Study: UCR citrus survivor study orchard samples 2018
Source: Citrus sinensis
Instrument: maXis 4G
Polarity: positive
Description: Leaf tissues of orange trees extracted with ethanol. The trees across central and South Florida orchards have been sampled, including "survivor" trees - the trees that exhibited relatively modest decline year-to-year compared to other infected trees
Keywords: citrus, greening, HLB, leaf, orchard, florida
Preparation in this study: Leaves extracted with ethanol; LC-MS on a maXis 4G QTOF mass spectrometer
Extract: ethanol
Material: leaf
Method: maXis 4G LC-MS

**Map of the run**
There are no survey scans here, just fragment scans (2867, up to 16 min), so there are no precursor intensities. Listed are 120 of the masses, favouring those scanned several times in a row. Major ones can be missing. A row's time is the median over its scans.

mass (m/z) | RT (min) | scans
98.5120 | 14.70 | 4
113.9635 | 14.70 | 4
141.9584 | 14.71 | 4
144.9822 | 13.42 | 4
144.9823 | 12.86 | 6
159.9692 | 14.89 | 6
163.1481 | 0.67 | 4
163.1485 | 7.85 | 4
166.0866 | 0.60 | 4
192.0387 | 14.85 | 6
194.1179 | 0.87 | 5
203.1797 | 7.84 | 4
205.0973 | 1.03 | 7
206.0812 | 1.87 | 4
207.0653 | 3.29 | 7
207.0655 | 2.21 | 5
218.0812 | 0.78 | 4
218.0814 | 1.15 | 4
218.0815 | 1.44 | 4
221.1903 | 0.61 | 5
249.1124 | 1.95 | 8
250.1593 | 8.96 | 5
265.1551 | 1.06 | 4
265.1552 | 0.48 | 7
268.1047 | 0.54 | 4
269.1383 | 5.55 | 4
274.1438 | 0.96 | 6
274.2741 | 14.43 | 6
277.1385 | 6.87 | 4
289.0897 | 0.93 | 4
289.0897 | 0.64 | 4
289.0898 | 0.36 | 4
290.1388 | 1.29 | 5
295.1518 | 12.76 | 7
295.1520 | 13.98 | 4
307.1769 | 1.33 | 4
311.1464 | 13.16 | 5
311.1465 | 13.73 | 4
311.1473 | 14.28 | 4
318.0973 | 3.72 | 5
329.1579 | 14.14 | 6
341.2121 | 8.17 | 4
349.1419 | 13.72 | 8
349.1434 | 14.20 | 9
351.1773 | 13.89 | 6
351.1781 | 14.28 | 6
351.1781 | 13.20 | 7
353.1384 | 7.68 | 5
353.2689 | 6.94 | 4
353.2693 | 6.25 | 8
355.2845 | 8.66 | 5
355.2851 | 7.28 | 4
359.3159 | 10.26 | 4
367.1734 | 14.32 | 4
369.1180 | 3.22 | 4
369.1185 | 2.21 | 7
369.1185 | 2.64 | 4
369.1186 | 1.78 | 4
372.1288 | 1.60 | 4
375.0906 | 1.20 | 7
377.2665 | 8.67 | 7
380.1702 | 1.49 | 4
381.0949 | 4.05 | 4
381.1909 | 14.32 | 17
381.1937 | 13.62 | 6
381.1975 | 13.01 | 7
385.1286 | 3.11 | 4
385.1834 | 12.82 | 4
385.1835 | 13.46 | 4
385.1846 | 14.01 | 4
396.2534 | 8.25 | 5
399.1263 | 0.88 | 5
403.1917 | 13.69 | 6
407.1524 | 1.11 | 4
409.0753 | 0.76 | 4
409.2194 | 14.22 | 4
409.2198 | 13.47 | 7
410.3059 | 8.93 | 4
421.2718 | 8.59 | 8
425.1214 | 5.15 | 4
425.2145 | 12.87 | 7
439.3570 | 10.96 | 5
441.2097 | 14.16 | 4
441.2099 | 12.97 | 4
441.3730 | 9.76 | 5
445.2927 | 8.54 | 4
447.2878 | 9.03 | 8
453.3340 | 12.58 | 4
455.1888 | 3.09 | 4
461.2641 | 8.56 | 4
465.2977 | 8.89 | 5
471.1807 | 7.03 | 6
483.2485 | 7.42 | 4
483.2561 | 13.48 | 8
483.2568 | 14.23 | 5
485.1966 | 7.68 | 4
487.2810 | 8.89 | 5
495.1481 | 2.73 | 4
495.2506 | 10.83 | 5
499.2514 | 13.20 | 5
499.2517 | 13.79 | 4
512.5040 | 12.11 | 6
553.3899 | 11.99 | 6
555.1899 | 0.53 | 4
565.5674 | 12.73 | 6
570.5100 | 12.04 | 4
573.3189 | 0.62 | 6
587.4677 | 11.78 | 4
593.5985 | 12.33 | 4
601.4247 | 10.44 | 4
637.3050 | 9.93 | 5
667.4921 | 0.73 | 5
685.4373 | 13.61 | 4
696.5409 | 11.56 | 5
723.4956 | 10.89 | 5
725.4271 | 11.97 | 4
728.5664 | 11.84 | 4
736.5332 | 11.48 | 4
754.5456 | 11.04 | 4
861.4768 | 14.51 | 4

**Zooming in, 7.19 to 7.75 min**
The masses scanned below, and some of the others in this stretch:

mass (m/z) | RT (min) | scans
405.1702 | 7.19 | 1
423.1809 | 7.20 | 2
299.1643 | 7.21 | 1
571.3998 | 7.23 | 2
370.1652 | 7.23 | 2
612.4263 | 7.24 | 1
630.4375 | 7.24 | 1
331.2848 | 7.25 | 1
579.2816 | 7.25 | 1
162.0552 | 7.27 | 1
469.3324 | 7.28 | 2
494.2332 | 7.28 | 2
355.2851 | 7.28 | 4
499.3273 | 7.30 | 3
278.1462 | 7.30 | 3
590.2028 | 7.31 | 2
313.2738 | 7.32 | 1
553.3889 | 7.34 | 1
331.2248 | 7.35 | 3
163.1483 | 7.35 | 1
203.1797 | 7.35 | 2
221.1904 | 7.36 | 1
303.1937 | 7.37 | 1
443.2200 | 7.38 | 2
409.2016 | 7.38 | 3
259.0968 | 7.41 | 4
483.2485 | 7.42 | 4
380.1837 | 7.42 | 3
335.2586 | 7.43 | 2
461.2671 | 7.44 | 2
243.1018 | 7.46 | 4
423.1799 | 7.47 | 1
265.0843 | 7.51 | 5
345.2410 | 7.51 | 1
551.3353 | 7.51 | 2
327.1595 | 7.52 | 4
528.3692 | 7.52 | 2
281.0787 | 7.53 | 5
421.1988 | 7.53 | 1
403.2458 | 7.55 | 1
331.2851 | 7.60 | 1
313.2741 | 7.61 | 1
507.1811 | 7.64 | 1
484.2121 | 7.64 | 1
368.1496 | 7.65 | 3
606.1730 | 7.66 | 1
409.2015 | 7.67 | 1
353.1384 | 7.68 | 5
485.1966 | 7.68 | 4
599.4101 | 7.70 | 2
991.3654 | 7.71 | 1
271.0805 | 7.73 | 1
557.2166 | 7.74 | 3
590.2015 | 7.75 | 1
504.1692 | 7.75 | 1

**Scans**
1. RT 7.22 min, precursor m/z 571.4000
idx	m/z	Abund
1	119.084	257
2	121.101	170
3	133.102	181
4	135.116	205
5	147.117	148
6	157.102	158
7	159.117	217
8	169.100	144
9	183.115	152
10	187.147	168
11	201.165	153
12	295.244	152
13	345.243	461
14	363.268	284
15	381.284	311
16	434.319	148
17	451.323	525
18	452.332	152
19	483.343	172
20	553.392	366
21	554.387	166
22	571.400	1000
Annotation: Tentative composition C35H55O6+. A better scan would help confirm this.

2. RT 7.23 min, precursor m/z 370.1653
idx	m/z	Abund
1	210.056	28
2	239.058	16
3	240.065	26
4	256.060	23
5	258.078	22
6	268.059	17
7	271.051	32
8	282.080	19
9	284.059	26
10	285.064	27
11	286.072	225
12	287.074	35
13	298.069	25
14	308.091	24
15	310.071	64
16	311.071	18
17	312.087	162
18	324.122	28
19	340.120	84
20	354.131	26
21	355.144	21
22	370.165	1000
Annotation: Tentative composition C21H24NO5+. A better scan would help confirm this.
Peak assignments:
- 210.056 C13H8NO2+
- 240.065 C14H10NO3+
- 256.060 C14H10NO4+
- 285.064 C15H11NO5+•
- 286.072 C15H12NO5+ loss of C6H12
- 308.091 C18H14NO4+
- 312.087 C17H14NO5+ loss of C4H10
- 324.122 C19H18NO4+ loss of C2H6O
- 370.165 C21H24NO5+ (precursor)

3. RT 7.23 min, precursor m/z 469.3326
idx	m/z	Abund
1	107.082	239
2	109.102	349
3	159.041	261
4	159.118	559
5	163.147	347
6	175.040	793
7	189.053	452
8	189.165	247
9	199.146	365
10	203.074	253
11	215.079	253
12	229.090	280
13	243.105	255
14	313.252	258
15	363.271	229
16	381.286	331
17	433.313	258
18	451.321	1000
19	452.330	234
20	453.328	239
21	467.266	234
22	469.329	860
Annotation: Tentative composition C30H45O4+.

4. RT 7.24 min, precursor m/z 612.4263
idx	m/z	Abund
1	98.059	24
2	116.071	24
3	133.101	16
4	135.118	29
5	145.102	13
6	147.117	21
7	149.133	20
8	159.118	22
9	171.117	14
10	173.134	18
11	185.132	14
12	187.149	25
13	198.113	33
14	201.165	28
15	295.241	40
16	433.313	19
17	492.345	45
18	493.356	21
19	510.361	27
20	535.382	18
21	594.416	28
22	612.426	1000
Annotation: Tentative composition C37H58NO6+.
Peak assignments:
- 98.059 C5H8NO+
- 116.071 C5H10NO2+
- 133.101 C10H13+
- 145.102 C11H13+
- 147.117 C11H15+
- 149.133 C11H17+
- 171.117 C13H15+
- 185.132 C14H17+
- 198.113 C10H16NO3+
- 295.241 C22H31+
- 492.345 C29H48O6+•
- 493.356 C32H47NO3+•
- 594.416 C37H56NO5+ loss of H2O
- 612.426 C37H58NO6+ (precursor)

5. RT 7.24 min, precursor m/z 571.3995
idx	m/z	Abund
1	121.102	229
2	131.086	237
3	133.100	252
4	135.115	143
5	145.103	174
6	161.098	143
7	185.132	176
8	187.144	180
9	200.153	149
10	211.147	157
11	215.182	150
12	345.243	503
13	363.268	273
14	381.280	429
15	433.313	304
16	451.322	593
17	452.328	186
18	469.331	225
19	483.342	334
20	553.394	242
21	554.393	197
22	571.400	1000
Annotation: Tentative composition C35H55O6+. A better scan would help confirm this.
Peak assignments:
- 121.102 C9H13+
- 131.086 C10H11+
- 185.132 C14H17+
- 345.243 C22H33O3+
- 363.268 C26H35O+
- 381.280 C26H37O2+
- 451.322 C30H43O3+
- 452.328 C30H44O3+•
- 469.331 C30H45O4+
- 571.400 C35H55O6+ (precursor)
Chance of each structure for C35H54O6 [M+H]+:
- 0.11 CCC(C)C(=O)OC1CC(C)(C)CC2C3=CCC4C56CCC(O)(OC5)C(C)(C)C6CCC4(C)C3(C)CCC12C(=O)O
- 0.89 other

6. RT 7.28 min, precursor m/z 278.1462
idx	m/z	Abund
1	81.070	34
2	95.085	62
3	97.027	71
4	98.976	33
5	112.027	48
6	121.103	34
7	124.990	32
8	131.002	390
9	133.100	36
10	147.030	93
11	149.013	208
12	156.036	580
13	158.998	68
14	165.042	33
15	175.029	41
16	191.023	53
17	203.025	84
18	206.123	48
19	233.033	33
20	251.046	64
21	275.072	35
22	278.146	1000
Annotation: Low-mass fragments fit 95.085 C7H11+, 81.070 C6H9+.

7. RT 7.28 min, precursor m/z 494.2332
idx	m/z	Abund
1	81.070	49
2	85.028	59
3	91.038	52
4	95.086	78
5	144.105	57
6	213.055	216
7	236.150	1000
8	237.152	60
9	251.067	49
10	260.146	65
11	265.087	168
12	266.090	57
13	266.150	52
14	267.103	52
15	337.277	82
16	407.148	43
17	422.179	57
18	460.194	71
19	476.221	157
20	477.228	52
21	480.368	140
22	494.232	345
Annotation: Losses from the precursor: H2O to 476.221. Low-mass fragments fit 95.086 C7H11+, 85.028 C4H5O2+.

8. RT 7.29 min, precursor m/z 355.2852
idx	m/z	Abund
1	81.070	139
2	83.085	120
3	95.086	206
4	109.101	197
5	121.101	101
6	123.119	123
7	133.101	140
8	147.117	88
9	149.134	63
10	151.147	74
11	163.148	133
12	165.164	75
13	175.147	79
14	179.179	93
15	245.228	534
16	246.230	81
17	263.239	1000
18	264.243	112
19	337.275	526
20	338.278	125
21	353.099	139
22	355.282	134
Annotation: Composition C21H39O4+; not identified further. A better scan would help confirm this.

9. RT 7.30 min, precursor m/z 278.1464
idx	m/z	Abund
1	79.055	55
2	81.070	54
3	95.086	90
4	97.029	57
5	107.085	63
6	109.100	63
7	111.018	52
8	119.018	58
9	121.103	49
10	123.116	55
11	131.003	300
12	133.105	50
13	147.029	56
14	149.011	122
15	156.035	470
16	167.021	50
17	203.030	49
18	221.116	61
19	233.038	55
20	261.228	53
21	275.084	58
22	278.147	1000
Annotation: Low-mass fragments fit 123.116 C9H15+, 111.018 C4H3N2O2+, 107.085 C8H11+, 97.029 C5H5O2+, 81.070 C6H9+, 79.055 C6H7+.

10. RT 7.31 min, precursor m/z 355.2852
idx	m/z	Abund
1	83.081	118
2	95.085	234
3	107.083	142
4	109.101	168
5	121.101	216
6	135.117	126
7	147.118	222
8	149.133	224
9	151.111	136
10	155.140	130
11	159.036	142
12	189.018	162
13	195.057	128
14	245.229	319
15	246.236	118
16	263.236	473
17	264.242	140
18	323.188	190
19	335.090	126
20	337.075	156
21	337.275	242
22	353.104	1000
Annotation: Composition C21H39O4+; not identified further.

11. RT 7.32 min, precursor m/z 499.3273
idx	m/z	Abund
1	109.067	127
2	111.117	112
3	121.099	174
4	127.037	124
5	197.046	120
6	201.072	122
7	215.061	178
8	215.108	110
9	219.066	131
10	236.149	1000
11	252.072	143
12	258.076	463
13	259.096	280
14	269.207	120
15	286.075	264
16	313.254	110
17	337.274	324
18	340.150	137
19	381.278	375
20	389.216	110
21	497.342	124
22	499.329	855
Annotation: Tentative composition C27H47O8+. A better scan would help confirm this.

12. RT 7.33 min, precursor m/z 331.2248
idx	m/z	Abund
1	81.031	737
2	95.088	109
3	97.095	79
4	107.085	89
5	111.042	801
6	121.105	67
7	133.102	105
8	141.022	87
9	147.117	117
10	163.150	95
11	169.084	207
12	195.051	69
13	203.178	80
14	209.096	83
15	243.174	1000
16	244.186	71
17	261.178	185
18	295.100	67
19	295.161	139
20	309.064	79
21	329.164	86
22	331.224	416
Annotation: Low-mass fragments fit 147.117 C11H15+.

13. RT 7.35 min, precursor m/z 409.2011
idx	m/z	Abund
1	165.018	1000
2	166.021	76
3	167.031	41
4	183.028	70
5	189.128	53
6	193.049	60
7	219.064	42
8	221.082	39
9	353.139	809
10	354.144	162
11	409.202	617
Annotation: Ion C25H29O5+, likely [M+H]+ of C25H28O5; structure open. Likely class: Flavonoids.
Peak assignments:
- 165.018 C8H5O4+
- 189.128 C13H17O+
- 193.049 C10H9O4+
- 219.064 C12H11O4+
- 353.139 C21H21O5+ loss of C4H8
- 409.202 C25H29O5+ (precursor)
Chance of each structure for C25H28O5 [M+H]+:
- 0.15 CC(C)=CCc1cc(C2COc3cc(O)c(CC=C(C)C)c(O)c3C2=O)ccc1O
- 0.07 Euchrenone a16, CC(C)=CCc1c(O)cc(O)c2c1OC(c1ccc3c(c1)CCC(C)(C)O3)CC2=O
- 0.07 Euchrestaflavanone A, CC(C)=CCc1cc(C2CC(=O)c3c(O)cc(O)c(CC=C(C)C)c3O2)ccc1O
- 0.71 other

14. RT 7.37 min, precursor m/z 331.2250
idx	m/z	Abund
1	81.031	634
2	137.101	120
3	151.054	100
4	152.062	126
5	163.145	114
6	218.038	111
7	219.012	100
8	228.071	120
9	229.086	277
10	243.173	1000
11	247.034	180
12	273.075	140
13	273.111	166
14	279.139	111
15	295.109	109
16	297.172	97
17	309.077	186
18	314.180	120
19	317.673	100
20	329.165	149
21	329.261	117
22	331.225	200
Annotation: Tentative composition C19H32NaO3+. A better scan would help confirm this.

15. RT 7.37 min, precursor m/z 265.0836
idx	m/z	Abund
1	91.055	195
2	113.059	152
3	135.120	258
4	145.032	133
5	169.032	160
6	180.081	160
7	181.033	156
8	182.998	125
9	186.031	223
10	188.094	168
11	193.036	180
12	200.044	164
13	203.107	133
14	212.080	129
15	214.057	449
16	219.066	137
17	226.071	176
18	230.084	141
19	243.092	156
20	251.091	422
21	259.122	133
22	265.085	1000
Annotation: Tentative composition C15H14NaO3+. Some main peaks are unassigned, so the spectrum may be mixed.

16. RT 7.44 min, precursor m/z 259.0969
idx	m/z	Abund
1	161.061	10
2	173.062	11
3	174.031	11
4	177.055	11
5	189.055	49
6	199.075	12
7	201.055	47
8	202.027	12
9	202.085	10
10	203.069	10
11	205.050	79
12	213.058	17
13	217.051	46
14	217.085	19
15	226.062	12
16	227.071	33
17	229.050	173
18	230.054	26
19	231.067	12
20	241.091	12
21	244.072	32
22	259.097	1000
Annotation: Composition C15H15O4+; not identified further.
Peak assignments:
- 177.055 C10H9O3+ loss of C5H6O
- 189.055 C11H9O3+ loss of C4H6O
- 199.075 C13H11O2+ loss of C2H4O2
- 201.055 C12H9O3+ loss of C3H6O
- 203.069 C12H11O3+ loss of C3H4O
- 205.050 C11H9O4+ loss of C4H6
- 217.085 C13H13O3+ loss of C2H2O
- 227.071 C14H11O3+ loss of CH4O
- 229.050 C13H9O4+ loss of C2H6
- 244.072 C14H12O4+•
- 259.097 C15H15O4+ (precursor)

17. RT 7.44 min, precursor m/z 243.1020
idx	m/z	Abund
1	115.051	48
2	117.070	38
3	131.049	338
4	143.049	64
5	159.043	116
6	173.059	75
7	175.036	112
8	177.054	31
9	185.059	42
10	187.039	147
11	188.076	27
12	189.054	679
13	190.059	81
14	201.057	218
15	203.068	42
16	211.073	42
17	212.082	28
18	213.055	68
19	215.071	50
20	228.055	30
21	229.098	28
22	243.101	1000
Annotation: Composition C15H15O3+; not identified further. Likely class: Coumarins and derivatives.
Peak assignments:
- 117.070 C9H9+
- 131.049 C9H7O+
- 143.049 C10H7O+
- 173.059 C11H9O2+ loss of C4H6O
- 177.054 C10H9O3+ loss of C5H6
- 185.059 C12H9O2+ loss of C3H6O
- 187.039 C11H7O3+ loss of C4H8
- 189.054 C11H9O3+ loss of C4H6
- 213.055 C13H9O3+ loss of C2H6
- 215.071 C13H11O3+ loss of C2H4
- 243.101 C15H15O3+ (precursor)

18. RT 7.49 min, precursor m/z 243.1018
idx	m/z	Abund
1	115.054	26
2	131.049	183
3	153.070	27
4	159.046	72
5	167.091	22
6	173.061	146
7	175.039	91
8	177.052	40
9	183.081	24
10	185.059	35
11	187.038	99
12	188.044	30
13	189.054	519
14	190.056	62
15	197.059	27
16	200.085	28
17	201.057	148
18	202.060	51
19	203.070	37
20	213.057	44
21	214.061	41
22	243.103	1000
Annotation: Composition C15H15O3+; not identified further.
Peak assignments:
- 115.054 C9H7+
- 131.049 C9H7O+
- 153.070 C12H9+ loss of C3H6O3
- 175.039 C10H7O3+ loss of C5H8
- 183.081 C13H11O+ loss of C2H4O2
- 185.059 C12H9O2+ loss of C3H6O
- 187.038 C11H7O3+ loss of C4H8
- 189.054 C11H9O3+ loss of C4H6
- 197.059 C13H9O2+ loss of C2H6O
- 203.070 C12H11O3+ loss of C3H4
- 243.103 C15H15O3+ (precursor)

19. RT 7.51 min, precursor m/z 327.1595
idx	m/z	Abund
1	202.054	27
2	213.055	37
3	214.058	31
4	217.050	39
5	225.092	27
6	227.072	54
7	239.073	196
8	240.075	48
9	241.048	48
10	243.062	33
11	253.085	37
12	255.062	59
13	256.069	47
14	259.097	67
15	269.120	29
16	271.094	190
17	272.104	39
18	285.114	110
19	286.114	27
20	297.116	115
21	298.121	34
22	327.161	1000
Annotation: Composition C20H23O4+; not identified further. A better scan would help confirm this.

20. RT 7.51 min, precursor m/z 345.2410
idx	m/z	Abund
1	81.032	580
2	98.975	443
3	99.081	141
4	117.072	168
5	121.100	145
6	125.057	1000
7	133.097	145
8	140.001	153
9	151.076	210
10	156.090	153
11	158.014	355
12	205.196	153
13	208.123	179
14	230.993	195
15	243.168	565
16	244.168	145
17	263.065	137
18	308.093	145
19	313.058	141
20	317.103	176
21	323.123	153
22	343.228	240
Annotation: Tentative composition C20H34NaO3+. A better scan would help confirm this.

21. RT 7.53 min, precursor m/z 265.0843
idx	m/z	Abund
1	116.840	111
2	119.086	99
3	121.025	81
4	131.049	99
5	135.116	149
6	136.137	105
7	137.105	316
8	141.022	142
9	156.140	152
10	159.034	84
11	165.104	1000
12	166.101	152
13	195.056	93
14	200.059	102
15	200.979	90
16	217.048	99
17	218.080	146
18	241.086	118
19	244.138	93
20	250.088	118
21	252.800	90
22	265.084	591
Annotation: Tentative composition C15H14NaO3+. Another ion of the same compound would help confirm this. Some main peaks are unassigned, so the spectrum may be mixed.

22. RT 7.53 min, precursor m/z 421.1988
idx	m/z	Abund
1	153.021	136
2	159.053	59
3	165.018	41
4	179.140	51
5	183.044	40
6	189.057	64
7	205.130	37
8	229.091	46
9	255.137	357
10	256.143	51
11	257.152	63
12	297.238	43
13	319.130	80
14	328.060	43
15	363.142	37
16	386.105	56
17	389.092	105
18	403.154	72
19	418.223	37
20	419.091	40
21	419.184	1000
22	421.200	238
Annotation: Tentative composition C24H30NaO5+.

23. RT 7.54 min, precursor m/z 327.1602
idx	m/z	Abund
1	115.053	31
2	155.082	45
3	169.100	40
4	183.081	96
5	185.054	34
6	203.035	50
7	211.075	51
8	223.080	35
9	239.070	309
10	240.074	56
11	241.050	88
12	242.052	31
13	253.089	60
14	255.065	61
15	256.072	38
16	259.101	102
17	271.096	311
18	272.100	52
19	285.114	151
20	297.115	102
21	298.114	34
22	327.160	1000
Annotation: Ion C20H23O4+, likely [M+H]+ of C20H22O4; structure open. A better scan would help confirm this.
Peak assignments:
- 169.100 C13H13+
- 183.081 C13H11O+
- 203.035 C11H7O4+
- 211.075 C14H11O2+
- 239.070 C15H11O3+ loss of C5H12O
- 241.050 C14H9O4+ loss of C6H14
- 255.065 C15H11O4+ loss of C5H12
- 256.072 C15H12O4+•
- 271.096 C16H15O4+ loss of C4H8
- 327.160 C20H23O4+ (precursor)
Chance of each structure for C20H22O4 [M+H]+:
- 0.08 Dentatin, C=CC(C)(C)c1c2c(c(OC)c3ccc(=O)oc13)C=CC(C)(C)O2
- 0.04 C=CC(C)(C)c1c(OC)c2c(c3ccc(=O)oc13)OC(C)(C)C=C2
- 0.88 other

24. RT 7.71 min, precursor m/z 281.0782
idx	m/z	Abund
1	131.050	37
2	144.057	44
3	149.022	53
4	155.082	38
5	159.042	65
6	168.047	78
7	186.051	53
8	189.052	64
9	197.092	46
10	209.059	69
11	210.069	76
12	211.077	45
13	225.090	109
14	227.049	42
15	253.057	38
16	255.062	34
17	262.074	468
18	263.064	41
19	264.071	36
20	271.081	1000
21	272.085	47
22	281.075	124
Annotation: Tentative composition C15H14NaO4+. A better scan would help confirm this. Some main peaks are unassigned, so the spectrum may be mixed.

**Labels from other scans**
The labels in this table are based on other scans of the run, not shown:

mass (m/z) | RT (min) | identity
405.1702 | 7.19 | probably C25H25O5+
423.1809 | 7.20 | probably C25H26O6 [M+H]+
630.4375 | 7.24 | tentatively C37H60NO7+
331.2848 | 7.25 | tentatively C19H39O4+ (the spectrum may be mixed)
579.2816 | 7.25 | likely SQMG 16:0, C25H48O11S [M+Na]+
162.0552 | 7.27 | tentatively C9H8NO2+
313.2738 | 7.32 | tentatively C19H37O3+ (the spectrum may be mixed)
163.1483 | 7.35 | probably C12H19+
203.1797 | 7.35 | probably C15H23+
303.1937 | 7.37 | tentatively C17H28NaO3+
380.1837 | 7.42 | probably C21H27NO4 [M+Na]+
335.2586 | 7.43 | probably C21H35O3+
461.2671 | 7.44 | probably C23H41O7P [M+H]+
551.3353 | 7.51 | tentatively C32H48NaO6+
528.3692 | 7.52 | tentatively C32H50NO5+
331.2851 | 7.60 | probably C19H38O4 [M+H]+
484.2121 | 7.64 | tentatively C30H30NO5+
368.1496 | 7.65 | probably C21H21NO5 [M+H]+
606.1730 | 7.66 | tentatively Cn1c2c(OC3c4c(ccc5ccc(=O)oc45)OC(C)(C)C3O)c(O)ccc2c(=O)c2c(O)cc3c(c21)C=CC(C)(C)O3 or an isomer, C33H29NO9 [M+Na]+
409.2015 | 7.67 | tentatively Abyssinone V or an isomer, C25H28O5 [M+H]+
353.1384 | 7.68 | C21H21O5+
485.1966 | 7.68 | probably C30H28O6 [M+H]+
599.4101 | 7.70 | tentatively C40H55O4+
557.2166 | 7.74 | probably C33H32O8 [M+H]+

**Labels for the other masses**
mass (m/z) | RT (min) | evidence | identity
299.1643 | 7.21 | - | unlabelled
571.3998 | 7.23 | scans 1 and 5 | tentatively C35H55O6+
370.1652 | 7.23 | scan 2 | tentatively C21H24NO5+
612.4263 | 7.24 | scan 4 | tentatively C37H58NO6+
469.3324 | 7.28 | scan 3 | tentatively C30H45O4+
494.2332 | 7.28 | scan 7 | unlabelled
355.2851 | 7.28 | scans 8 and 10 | probably C21H39O4+
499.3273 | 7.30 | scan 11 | tentatively C27H47O8+
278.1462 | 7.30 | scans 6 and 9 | unlabelled
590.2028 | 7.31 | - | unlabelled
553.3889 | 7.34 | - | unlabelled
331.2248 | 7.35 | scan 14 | tentatively C19H32NaO3+
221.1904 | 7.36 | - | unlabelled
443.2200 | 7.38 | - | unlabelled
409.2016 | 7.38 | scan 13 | probably C25H28O5 [M+H]+
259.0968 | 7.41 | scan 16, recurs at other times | C15H15O4+ (perhaps background, or a peak's tail)
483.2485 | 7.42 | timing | probably [M+Na]+ of the molecule that gives 461.2671 (C23H41O7P)
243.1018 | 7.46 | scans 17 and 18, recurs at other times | C15H15O3+ (perhaps background, or a peak's tail)
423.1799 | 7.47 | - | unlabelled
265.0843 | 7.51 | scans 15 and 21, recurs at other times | tentatively C15H14NaO3+ (the spectrum may be mixed) (perhaps background, or a peak's tail)
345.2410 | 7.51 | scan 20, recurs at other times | tentatively C20H34NaO3+ (perhaps background, or a peak's tail)
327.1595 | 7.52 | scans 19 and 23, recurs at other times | probably C20H22O4 [M+H]+ (perhaps background, or a peak's tail)
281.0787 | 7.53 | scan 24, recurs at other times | tentatively C15H14NaO4+ (the spectrum may be mixed) (perhaps background, or a peak's tail)
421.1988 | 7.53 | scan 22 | tentatively C24H30NaO5+
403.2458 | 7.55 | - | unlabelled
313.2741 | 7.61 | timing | probably [M+H-H2O]+ of the molecule that gives 331.2851 (C19H38O4)
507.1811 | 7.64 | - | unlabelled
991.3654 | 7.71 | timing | probably [2M+Na]+ of the molecule that gives 485.1966 (C30H28O6)
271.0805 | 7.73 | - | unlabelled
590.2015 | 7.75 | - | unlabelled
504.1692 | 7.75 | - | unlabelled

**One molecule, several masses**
- At 7.44 min, 2 masses probably come from one molecule, C23H41O7P: 461.2671 [M+H]+ and 483.2485 [M+Na]+.
- At 7.60 min, 2 masses probably come from one molecule, C19H38O4: 331.2851 [M+H]+ and 313.2741 [M+H-H2O]+.
- At 7.68 min, 2 masses probably come from one molecule, C30H28O6: 485.1966 [M+H]+ and 991.3654 [2M+Na]+.